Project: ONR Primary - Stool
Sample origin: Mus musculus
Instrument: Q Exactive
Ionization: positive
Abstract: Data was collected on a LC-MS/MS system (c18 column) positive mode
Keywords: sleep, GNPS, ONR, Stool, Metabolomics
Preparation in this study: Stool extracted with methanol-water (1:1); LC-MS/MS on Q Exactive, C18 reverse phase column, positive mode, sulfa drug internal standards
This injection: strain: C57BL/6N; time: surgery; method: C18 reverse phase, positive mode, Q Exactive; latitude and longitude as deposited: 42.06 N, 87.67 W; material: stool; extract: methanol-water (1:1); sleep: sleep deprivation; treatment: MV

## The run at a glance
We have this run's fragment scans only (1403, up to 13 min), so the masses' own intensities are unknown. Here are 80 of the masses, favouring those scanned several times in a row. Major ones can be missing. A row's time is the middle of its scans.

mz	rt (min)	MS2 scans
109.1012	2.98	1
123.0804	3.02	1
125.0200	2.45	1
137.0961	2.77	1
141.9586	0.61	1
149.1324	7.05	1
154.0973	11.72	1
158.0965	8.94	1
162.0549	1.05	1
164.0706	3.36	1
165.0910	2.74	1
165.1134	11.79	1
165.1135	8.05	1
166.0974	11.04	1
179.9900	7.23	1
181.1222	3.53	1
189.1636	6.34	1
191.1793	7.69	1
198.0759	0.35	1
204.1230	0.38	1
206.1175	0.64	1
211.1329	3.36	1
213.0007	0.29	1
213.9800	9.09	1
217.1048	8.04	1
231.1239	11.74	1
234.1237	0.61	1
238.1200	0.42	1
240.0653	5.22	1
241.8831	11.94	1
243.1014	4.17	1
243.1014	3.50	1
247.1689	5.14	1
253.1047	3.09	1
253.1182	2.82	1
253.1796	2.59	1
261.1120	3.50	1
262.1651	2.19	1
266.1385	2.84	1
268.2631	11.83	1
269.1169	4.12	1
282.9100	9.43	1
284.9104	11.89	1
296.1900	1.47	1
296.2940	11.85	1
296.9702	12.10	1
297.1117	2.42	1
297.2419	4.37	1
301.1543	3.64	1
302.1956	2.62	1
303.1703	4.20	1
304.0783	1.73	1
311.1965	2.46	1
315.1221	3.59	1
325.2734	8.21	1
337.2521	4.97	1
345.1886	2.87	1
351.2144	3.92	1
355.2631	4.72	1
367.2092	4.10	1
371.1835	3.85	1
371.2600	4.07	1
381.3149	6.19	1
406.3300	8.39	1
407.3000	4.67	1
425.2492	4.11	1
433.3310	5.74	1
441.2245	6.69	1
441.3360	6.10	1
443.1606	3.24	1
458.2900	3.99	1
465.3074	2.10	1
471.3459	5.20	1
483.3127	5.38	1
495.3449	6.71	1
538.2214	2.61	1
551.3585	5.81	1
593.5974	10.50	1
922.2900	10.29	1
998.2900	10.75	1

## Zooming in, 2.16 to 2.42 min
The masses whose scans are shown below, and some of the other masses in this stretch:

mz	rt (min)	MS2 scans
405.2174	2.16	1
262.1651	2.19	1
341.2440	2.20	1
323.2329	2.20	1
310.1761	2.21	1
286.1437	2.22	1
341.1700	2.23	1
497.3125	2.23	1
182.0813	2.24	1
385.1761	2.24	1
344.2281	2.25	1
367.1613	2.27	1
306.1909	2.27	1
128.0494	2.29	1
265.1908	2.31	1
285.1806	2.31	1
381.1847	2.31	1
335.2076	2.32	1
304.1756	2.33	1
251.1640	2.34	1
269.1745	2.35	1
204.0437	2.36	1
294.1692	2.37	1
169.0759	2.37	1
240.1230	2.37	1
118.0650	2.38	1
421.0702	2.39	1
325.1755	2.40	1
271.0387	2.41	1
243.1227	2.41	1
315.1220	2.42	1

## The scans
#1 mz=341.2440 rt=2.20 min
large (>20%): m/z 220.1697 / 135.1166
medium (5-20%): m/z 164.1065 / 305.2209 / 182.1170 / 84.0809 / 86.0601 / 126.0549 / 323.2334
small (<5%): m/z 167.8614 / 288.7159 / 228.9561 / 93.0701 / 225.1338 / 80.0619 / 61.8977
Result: The ion is C18H33N2O4+.
Peak formulas, by exact mass:
  84.0809 = C5H10N+
  86.0601 = C4H8NO+
  93.0701 = C7H9+
  126.0549 = C6H8NO2+
  135.1166 = C10H15+
  164.1065 = C10H14NO+
  182.1170 = C10H16NO2+
  220.1697 = C14H22NO+
  305.2209 = C18H29N2O2+ (loss of 2 H2O)
  323.2334 = C18H31N2O3+ (loss of H2O)

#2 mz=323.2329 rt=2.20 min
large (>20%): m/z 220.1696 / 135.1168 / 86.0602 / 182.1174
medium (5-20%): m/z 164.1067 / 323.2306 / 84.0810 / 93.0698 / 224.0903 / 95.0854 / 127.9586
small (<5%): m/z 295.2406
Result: The ion is C18H31N2O3+. Another ion of the same compound would help confirm this.
Peak formulas, by exact mass:
  84.0810 = C5H10N+
  86.0602 = C4H8NO+
  93.0698 = C7H9+
  95.0854 = C7H11+
  135.1168 = C10H15+
  164.1067 = C10H14NO+
  182.1174 = C10H16NO2+
  220.1696 = C14H22NO+
  323.2306 = precursor

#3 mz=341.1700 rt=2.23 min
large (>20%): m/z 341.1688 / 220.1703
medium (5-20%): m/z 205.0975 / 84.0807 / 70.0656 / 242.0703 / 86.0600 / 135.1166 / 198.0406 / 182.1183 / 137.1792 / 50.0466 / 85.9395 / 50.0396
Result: Tentative composition C16H25N2O6+. This scan alone may not settle the call.
Peak formulas, by exact mass:
  70.0656 = C4H8N+
  84.0807 = C5H10N+
  86.0600 = C4H8NO+
  135.1166 = C10H15+
  182.1183 = C10H16NO2+
  198.0406 = C8H8NO5+
  205.0975 = C11H13N2O2+
  220.1703 = C14H22NO+
  341.1688 = precursor

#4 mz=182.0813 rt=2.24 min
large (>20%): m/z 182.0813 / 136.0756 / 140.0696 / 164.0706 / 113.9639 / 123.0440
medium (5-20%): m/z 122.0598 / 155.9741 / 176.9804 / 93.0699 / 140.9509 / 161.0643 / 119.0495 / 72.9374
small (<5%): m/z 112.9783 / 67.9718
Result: Likely formula C9H11NO3 ([M+H]+, ion C9H12NO3+). This scan alone may not settle the call.
Peak formulas, by exact mass:
  93.0699 = C7H9+ (loss of C2H3NO3)
  119.0495 = C8H7O+ (loss of CH5NO2)
  122.0598 = C7H8NO+ (loss of C2H4O2)
  123.0440 = C7H7O2+ (loss of C2H5NO)
  136.0756 = C8H10NO+ (loss of CH2O2)
  140.0696 = C7H10NO2+ (loss of C2H2O)
  164.0706 = C9H10NO2+ (loss of H2O)
  182.0813 = precursor
Chance of each structure for C9H11NO3 [M+H]+:
  Tyrosine, NC(Cc1ccc(O)cc1)C(=O)O (0.43)
  none of these (0.57)

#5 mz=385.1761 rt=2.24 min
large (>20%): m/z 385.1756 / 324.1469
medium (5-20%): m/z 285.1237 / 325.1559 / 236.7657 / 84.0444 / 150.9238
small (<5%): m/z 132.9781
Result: Tentative composition C21H25N2O5+.
Peak formulas, by exact mass:
  84.0444 = C4H6NO+
  285.1237 = C16H17N2O3+
  324.1469 = C19H20N2O3+•
  325.1559 = C19H21N2O3+ (loss of C2H4O2)
  385.1756 = precursor

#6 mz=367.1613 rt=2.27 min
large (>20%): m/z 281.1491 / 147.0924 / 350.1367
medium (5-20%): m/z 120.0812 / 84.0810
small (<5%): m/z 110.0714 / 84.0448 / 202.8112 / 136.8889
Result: The ion is C16H23N4O6+. Likely class: Carboxylic acids and derivatives. This scan alone may not settle the call.
Peak formulas, by exact mass:
  84.0448 = C4H6NO+
  84.0810 = C5H10N+
  110.0714 = C5H8N3+
  120.0812 = C8H10N+
  147.0924 = C9H11N2+
  281.1491 = C14H21N2O4+ (loss of C2H2N2O2)

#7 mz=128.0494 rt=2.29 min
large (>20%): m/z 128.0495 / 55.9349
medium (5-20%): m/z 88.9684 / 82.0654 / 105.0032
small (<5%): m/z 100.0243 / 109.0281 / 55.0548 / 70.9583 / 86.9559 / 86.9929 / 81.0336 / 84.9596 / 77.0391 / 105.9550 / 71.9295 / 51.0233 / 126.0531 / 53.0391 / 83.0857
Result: The ion is C9H6N+. Another ion of the same compound would help confirm this.

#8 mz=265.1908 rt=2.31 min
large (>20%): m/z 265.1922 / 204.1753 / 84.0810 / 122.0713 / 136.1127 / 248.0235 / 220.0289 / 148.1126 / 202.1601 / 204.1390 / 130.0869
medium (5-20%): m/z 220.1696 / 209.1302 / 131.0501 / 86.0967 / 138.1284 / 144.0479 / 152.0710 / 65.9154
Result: Tentative composition C15H25N2O2+. Likely class: Carboxylic acids and derivatives.
Peak formulas, by exact mass:
  84.0810 = C5H10N+
  86.0967 = C5H12N+
  130.0869 = C6H12NO2+
  131.0501 = C9H7O+
  136.1127 = C9H14N+
  138.1284 = C9H16N+
  148.1126 = C10H14N+
  152.0710 = C8H10NO2+
  204.1390 = C13H18NO+ (loss of C2H7NO)
  204.1753 = C14H22N+ (loss of CH3NO2)
  220.1696 = C14H22NO+ (loss of CH3NO)
  265.1922 = precursor

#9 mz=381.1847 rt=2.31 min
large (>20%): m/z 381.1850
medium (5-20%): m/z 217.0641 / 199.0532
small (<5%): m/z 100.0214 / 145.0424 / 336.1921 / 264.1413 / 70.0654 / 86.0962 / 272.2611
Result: Fragments with one fitting formula: 86.0962 C5H12N+, 70.0654 C4H8N+. Tentative formulas, best first: C19H29N2O4S+ 0.24. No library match.

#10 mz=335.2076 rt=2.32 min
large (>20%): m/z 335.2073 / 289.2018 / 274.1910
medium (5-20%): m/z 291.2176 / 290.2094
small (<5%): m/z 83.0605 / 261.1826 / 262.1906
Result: Mass differences fit CH2O2 to 289.2018. Tentative formulas, best first: C17H27N4O3+ 0.83; C16H31O7+ 0.16. The first would be C17H26N4O3 as [M+H]+. If C17H27N4O3+: assigned ions: 291.2176 C16H27N4O+, 289.2018 C16H25N4O+, 274.1910 C16H24N3O+, 83.0605 C4H7N2+. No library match.

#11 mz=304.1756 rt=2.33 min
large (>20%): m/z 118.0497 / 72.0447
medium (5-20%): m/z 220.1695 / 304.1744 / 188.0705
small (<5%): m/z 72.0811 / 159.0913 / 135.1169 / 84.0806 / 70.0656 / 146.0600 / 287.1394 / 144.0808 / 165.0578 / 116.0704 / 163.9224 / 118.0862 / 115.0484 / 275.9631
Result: Tentative composition C14H26NO6+.
Peak formulas, by exact mass:
  72.0447 = C3H6NO+
  72.0811 = C4H10N+
  118.0497 = C4H8NO3+
  188.0705 = C11H10NO2+
  304.1744 = precursor
Chance of each structure for C14H25NO6 [M+H]+:
  CC(C)(C)OC(=O)CN(CC(=O)O)CC(=O)OC(C)(C)C (0.23)
  none of these (0.77)

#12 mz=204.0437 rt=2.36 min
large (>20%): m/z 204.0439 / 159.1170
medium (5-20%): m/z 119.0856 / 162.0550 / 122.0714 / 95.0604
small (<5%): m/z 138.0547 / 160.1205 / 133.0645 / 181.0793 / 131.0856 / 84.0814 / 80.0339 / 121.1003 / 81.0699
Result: Tentative composition C6H10N3O3S+. This scan alone may not settle the call.

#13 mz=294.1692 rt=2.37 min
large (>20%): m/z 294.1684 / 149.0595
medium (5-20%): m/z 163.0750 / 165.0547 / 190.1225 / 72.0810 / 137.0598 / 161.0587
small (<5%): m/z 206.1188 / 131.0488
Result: Tentative composition C16H24NO4+.
Peak formulas, by exact mass:
  72.0810 = C4H10N+
  131.0488 = C9H7O+
  137.0598 = C8H9O2+
  149.0595 = C9H9O2+
  161.0587 = C10H9O2+
  163.0750 = C10H11O2+
  165.0547 = C9H9O3+
  190.1225 = C12H16NO+
  294.1684 = precursor

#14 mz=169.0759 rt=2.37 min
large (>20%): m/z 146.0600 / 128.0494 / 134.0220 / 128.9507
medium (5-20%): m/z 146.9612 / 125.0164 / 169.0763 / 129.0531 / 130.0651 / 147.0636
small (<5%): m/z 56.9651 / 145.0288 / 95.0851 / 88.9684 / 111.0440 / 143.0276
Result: Likely calcium adduct ion: CaC5H13N4+.

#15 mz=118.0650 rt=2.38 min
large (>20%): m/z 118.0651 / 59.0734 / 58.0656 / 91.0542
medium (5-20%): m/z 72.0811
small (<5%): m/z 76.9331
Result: The ion is C8H8N+.

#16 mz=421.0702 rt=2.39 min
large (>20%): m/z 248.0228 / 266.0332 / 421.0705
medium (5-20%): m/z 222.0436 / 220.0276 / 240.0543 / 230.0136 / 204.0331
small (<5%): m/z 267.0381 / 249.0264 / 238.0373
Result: Tentative formulas, best first: C18H17N2O8S+ 0.38. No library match.

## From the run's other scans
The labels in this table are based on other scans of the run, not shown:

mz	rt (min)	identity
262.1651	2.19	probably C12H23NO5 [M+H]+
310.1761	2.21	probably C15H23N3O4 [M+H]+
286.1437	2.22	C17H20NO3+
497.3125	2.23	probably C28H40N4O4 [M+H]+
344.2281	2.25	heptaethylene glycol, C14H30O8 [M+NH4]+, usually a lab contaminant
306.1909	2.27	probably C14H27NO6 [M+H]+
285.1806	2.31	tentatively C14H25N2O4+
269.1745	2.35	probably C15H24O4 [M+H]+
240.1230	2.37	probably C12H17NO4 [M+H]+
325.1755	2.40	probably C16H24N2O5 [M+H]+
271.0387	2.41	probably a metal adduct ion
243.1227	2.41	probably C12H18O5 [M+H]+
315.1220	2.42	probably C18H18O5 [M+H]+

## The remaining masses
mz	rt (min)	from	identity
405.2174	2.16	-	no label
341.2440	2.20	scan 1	C18H33N2O4+
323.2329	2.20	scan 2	probably C18H31N2O3+
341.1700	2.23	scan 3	tentatively C16H25N2O6+
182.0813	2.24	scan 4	probably C9H11NO3 [M+H]+
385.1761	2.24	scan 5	tentatively C21H25N2O5+
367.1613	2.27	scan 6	probably C16H23N4O6+
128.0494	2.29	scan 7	probably C9H6N+
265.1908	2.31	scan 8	tentatively C15H25N2O2+
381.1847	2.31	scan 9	no label
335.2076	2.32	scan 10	no label
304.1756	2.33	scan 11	tentatively C14H26NO6+
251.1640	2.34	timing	probably [M+H-H2O]+ of the molecule that gives 269.1745 (C15H24O4)
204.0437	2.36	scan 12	tentatively C6H10N3O3S+
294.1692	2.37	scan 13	tentatively C16H24NO4+
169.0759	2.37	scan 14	probably a calcium adduct ion
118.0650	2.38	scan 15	probably C8H8N+
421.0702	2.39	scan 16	no label

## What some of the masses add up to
- At 2.35 min, 2 masses probably come from one molecule, C15H24O4: 269.1745 [M+H]+ and 251.1640 [M+H-H2O]+.